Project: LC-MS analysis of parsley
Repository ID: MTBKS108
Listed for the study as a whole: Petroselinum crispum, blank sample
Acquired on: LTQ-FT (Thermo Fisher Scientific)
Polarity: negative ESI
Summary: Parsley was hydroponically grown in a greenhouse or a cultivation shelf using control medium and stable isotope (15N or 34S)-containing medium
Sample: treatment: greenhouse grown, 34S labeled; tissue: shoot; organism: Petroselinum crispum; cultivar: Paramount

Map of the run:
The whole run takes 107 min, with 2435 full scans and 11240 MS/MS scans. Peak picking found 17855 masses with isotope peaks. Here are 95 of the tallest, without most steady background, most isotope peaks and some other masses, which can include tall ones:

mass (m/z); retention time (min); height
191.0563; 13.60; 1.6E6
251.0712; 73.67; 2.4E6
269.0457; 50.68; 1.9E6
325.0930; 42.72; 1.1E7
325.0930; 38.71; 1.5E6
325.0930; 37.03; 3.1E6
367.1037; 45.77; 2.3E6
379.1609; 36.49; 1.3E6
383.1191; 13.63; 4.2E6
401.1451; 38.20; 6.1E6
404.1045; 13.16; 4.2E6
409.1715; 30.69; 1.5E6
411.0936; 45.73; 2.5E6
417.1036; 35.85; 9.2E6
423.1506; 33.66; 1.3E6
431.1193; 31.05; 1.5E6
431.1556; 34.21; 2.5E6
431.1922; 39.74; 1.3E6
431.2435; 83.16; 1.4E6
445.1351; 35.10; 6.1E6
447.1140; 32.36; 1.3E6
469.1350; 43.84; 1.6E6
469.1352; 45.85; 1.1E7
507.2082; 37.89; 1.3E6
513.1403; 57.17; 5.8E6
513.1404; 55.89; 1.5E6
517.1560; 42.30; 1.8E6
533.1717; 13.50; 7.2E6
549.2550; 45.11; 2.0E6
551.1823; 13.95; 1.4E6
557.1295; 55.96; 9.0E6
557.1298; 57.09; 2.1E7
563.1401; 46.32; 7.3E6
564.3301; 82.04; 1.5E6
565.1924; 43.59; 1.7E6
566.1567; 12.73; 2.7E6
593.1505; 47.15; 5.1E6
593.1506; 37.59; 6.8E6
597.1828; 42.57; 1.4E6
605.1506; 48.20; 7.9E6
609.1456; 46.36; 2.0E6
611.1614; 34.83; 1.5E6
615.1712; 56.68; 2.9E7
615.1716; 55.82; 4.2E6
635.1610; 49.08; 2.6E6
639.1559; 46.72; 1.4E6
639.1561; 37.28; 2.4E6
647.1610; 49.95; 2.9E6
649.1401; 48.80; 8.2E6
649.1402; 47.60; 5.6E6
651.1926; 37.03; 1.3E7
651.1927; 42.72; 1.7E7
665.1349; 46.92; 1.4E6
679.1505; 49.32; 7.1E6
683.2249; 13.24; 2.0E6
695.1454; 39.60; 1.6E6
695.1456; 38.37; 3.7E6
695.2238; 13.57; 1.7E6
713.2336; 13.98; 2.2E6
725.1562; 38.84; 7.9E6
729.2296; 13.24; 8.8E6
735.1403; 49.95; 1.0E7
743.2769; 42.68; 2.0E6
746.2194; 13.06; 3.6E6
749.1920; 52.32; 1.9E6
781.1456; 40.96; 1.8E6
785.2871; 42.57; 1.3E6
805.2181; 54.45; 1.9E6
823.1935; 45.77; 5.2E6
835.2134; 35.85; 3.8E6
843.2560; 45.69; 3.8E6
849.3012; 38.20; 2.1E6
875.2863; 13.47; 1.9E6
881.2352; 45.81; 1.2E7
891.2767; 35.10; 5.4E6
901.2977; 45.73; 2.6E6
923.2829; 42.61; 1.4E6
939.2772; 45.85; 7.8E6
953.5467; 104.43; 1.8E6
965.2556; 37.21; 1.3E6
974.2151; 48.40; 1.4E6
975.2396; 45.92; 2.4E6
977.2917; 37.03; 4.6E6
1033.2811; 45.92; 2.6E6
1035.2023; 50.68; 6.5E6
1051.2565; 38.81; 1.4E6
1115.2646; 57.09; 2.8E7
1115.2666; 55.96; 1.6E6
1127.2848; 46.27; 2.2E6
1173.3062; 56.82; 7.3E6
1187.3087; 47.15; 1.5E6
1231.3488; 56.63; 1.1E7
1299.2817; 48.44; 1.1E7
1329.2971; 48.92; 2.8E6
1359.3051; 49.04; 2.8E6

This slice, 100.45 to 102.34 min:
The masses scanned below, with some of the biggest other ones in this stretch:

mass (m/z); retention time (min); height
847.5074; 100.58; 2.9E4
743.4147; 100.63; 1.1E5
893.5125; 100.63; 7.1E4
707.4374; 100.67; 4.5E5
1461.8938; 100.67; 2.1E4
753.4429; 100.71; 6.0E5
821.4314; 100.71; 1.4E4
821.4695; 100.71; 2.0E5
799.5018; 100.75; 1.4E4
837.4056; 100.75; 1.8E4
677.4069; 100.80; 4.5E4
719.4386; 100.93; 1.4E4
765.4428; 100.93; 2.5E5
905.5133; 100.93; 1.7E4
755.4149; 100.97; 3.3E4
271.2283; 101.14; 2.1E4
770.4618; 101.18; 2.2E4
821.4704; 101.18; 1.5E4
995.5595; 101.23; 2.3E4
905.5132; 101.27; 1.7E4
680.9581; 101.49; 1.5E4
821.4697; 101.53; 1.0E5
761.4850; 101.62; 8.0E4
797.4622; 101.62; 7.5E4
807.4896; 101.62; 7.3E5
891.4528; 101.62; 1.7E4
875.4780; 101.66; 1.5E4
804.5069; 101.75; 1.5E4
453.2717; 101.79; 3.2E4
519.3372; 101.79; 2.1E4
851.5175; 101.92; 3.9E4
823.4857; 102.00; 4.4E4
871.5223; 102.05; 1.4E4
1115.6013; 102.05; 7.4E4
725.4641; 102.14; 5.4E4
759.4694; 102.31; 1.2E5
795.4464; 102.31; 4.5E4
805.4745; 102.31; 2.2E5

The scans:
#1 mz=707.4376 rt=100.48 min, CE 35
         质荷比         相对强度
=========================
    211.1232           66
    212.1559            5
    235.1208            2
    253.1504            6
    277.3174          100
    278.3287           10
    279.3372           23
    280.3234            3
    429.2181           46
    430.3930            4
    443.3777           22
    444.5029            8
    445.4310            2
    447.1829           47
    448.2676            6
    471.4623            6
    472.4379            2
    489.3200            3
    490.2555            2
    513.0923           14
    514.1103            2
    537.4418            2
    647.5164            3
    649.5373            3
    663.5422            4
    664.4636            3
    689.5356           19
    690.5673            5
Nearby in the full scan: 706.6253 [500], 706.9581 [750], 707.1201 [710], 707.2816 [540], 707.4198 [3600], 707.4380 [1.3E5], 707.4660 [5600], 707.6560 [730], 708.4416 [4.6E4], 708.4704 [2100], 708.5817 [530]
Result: Best ion formula, uncertain: C39H63O11-. This ion alone may not settle the call. Some main peaks are unassigned, so the spectrum may be mixed.

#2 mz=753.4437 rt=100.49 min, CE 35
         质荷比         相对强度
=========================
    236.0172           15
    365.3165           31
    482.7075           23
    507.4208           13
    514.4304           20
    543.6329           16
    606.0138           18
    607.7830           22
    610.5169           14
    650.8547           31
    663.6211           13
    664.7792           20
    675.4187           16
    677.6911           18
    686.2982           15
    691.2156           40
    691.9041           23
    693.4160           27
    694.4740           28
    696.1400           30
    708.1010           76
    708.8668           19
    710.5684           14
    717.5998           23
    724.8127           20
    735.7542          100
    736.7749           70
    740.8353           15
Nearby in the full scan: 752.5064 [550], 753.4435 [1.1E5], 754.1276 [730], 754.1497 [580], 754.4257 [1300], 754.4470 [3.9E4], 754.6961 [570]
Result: Elutes with scan 1, and together they fit one molecule, C39H64O11, as [M-H]- there and [M+HCOO]- here. That would make the ion C40H65O13-.

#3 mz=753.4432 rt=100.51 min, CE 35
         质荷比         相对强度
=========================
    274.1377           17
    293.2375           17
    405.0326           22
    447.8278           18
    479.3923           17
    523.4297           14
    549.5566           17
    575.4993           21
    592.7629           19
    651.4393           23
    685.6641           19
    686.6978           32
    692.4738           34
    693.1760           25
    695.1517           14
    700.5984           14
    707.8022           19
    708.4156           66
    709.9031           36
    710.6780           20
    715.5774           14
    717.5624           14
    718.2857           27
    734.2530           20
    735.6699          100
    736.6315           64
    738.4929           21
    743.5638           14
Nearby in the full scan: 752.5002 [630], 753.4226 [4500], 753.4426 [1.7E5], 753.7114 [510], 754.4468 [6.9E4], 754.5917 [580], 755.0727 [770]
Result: Comes out with scan 1, and together they fit one molecule, C39H64O11, as [M-H]- there and [M+HCOO]- here. That would make the ion C40H65O13-.

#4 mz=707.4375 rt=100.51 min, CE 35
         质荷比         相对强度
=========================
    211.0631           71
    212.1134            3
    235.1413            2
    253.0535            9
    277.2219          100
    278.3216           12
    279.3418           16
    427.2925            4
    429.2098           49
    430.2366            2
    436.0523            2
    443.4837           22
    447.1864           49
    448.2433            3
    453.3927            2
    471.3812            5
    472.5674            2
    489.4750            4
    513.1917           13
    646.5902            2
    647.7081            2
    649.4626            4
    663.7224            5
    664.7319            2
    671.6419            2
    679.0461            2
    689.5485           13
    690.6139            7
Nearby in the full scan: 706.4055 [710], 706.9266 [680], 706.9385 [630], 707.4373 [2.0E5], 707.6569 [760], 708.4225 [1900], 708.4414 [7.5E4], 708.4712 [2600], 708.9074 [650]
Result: Best ion formula, uncertain: C39H63O11-. This ion alone may not settle the call. Some main peaks are unassigned, so the spectrum may be mixed.

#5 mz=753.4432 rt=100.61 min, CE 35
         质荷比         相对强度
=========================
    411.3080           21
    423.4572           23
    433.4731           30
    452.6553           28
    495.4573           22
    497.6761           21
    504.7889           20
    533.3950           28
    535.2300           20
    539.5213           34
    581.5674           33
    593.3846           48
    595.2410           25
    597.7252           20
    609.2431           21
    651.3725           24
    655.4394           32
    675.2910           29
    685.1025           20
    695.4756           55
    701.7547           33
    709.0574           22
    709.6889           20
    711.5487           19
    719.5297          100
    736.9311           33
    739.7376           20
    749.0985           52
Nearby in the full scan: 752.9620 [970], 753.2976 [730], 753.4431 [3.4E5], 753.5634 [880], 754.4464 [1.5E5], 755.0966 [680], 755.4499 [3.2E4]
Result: Elutes with scan 1, and the two masses fit one molecule, C39H64O11, as [M-H]- there and [M+HCOO]- here. The ion is then C40H65O13-.

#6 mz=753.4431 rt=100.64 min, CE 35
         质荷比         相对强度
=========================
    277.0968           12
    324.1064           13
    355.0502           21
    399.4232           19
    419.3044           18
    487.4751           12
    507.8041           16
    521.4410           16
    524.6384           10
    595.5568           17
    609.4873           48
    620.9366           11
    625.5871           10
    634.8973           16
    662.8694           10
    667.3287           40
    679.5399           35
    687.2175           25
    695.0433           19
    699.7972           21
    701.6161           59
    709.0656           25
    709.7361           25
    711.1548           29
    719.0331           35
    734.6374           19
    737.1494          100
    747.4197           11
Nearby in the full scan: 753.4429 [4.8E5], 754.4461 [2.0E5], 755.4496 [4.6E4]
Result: Appears at about the same time as scan 1, and the two masses fit one molecule, C39H64O11, as [M-H]- there and [M+HCOO]- here. That would make the ion C40H65O13-.

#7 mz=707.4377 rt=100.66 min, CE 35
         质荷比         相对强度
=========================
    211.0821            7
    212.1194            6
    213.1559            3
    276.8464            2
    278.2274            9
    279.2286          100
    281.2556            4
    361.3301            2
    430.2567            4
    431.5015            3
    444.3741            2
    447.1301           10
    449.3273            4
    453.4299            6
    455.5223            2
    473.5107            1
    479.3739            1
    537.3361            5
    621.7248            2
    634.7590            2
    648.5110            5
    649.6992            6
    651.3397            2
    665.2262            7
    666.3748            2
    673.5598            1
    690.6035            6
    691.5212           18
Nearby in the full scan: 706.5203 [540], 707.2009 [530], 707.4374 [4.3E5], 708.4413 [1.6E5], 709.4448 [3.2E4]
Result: Best ion formula, uncertain: C39H63O11-. This ion alone may not settle the call. Some main peaks are unassigned, so the spectrum may be mixed.

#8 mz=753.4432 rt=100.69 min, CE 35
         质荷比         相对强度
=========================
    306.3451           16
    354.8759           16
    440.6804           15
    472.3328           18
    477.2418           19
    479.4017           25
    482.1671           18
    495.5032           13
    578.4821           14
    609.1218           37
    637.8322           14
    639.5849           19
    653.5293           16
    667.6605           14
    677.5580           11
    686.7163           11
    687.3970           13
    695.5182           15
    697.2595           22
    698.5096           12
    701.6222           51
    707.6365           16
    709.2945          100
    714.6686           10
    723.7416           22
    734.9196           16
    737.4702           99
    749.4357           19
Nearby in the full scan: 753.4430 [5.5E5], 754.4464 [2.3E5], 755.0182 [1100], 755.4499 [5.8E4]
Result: This mass peaks at the same time as that of scan 1, and the two masses fit one molecule, C39H64O11, as [M-H]- there and [M+HCOO]- here. So this ion is probably C40H65O13-.

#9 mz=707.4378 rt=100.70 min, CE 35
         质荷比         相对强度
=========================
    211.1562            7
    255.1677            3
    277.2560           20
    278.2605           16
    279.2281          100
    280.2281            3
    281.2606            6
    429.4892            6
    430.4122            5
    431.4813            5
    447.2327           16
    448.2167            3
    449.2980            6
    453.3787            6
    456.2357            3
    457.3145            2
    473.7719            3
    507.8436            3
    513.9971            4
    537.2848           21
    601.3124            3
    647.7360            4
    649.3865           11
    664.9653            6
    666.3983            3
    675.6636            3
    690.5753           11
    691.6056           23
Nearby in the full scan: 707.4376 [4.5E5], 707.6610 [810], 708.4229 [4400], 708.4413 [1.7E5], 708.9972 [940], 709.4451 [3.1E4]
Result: Best ion formula, uncertain: C39H63O11-. This ion alone may not settle the call. Some main peaks are unassigned, so the spectrum may be mixed.

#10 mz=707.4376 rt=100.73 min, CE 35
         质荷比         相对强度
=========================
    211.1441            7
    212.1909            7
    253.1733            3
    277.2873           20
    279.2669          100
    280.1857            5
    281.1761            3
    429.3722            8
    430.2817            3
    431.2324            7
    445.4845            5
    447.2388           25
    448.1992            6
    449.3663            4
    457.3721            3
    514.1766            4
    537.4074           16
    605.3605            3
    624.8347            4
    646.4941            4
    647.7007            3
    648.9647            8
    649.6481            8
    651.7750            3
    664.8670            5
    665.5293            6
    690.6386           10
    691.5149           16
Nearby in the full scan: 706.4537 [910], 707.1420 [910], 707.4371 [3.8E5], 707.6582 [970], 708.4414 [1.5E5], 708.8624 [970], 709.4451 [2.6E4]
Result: Best ion formula, uncertain: C39H63O11-. This ion alone may not settle the call.

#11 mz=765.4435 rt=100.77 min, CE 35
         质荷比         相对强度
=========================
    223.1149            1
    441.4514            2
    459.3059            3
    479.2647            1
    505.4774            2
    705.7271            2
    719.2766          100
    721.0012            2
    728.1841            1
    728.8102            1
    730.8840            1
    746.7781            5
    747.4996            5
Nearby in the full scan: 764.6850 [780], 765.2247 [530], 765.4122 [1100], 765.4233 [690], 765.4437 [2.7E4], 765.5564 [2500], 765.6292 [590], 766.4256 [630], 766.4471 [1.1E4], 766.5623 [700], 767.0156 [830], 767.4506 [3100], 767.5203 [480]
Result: Best ion formula, uncertain: C41H65O13-. This scan alone may not settle the call. Some main peaks are unassigned, so the spectrum may be mixed.

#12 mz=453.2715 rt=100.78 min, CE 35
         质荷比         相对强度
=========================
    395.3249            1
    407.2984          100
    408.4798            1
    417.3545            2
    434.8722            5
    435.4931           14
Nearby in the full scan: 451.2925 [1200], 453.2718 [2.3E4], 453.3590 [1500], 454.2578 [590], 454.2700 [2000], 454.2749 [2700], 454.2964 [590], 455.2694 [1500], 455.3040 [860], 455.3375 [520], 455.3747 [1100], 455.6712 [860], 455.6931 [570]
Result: Candidate ion formulas, none certain: C23H41N4OS2-, score 0.17.

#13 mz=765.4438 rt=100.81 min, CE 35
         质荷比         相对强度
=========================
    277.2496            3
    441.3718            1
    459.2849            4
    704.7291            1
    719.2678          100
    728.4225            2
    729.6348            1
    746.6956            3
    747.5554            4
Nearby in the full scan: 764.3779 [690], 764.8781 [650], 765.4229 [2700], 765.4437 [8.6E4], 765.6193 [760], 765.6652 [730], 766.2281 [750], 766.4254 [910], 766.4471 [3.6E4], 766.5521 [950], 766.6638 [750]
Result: Best ion formula, uncertain: C41H65O13-. This scan alone may not settle the call. Some main peaks are unassigned, so the spectrum may be mixed.

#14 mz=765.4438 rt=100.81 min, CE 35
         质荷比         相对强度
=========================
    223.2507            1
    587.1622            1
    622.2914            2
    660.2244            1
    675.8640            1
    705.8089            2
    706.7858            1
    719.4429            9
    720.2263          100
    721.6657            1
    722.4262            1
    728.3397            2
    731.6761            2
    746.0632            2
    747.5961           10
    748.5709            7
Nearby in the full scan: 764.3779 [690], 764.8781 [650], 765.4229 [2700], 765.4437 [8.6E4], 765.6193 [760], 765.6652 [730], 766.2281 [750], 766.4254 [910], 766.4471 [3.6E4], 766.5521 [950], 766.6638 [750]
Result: Best ion formula, uncertain: C41H65O13-. This scan alone may not settle the call. Some main peaks are unassigned, so the spectrum may be mixed.

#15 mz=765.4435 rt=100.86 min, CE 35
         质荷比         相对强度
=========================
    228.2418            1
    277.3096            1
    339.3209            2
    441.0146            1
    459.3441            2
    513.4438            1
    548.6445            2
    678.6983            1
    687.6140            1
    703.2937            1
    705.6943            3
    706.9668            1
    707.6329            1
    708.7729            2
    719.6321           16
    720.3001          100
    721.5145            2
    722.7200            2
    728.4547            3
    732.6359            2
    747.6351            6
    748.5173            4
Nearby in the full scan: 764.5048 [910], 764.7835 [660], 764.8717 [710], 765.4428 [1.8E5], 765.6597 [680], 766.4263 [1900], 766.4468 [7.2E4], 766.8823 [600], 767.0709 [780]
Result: Best ion formula, uncertain: C41H65O13-. This scan alone may not settle the call. Some main peaks are unassigned, so the spectrum may be mixed.

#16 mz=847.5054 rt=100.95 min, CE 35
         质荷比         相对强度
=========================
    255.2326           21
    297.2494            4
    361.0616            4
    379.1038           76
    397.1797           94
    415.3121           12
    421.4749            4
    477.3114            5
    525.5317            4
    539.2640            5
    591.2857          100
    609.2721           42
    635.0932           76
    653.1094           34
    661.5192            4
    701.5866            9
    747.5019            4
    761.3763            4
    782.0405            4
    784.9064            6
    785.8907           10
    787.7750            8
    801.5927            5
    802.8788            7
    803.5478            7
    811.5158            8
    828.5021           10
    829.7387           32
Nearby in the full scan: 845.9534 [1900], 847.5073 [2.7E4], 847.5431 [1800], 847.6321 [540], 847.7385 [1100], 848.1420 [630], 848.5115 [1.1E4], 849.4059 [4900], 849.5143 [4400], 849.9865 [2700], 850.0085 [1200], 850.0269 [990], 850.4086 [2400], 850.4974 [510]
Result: Best ion formula, uncertain: C43H75O16-.
Peak formulas, by exact mass: 255.2326: C16H31O2-; 361.0616: C10H17O14-; 379.1038: C18H19O9-; 397.1797: C27H25O3-; 591.2857: C24H47O16-

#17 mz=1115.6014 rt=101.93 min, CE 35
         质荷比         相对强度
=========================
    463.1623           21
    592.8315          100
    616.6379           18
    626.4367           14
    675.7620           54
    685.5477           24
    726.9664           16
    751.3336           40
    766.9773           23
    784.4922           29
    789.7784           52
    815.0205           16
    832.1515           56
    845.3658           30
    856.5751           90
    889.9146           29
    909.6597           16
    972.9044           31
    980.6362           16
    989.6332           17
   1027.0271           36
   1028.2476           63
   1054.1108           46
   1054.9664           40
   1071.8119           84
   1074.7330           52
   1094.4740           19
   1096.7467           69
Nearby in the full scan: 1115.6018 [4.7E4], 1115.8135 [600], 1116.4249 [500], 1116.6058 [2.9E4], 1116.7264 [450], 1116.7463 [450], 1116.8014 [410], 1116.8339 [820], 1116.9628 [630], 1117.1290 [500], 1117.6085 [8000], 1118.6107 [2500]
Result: Best ion formula, uncertain: C56H91O22-. Some main peaks are unassigned, so the spectrum may be mixed.

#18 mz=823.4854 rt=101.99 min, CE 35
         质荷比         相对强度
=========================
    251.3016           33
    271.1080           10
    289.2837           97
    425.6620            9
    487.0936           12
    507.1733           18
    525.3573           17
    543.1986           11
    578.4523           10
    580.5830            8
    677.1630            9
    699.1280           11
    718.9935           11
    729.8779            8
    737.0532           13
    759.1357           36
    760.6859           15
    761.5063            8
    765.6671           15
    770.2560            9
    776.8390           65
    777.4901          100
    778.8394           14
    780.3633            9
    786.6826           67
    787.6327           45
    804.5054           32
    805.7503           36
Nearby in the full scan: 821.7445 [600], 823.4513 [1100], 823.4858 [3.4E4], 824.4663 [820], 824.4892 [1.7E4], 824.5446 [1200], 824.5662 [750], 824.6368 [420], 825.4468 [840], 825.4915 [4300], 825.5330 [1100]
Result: Best ion formula, uncertain: C44H71O14-. Some main peaks are unassigned, so the spectrum may be mixed.

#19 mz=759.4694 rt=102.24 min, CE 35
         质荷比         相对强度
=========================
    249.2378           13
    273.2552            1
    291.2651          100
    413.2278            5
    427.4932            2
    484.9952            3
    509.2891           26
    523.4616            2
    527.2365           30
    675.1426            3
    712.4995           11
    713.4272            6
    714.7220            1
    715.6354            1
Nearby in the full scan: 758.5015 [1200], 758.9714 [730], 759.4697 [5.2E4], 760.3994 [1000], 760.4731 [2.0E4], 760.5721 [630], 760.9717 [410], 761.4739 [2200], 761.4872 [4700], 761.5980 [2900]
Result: Candidate ion formulas, none certain: C35H73N2O11P2-, score 0.13.

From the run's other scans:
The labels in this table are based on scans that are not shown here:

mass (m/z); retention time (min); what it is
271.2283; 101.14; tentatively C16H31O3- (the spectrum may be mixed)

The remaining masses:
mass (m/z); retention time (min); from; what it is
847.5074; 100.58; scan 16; tentatively C43H75O16-
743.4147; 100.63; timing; probably [M+Cl]- of the molecule that gives 707.4374 (tentatively C39H64O11)
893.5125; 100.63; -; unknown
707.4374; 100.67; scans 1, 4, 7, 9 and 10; tentatively C39H63O11- (the spectrum may be mixed), which with 753.4429, 743.4147 and 821.4314 fits [M-H]- of C39H64O11
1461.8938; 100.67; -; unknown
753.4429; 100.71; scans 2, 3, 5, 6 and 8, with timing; probably [M+HCOO]- of the molecule that gives 707.4374 (tentatively C39H64O11)
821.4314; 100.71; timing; probably [M+CF3COO]- of the molecule that gives 707.4374 (tentatively C39H64O11)
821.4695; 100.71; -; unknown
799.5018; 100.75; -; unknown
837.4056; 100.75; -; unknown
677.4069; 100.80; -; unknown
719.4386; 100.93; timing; probably [M-H]- of the molecule that gives 765.4428 (tentatively C40H64O11)
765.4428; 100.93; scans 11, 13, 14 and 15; tentatively C41H65O13- (the spectrum may be mixed), which with 719.4386 and 755.4149 fits [M+HCOO]- of C40H64O11
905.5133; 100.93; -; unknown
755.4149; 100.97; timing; probably [M+Cl]- of the molecule that gives 765.4428 (tentatively C40H64O11)
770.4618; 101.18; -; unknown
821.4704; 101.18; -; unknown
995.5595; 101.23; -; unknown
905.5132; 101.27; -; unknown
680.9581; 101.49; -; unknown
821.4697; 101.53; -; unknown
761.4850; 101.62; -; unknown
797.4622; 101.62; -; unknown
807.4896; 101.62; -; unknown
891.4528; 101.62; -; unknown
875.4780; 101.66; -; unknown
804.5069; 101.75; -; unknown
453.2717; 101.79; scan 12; unknown
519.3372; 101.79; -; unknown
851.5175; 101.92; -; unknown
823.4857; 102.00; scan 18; tentatively C44H71O14- (the spectrum may be mixed)
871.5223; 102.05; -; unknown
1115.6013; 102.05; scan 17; tentatively C56H91O22- (the spectrum may be mixed)
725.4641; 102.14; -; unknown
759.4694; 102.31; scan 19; unknown
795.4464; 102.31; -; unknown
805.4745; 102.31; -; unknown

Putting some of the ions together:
- At 100.67 min, 4 masses probably come from one molecule, C39H64O11: 707.4374 [M-H]-, 753.4429 [M+HCOO]-, 743.4147 [M+Cl]- and 821.4314 [M+CF3COO]-.
- At 100.93 min, 3 masses probably come from one molecule, C40H64O11: 765.4428 [M+HCOO]-, 719.4386 [M-H]- and 755.4149 [M+Cl]-.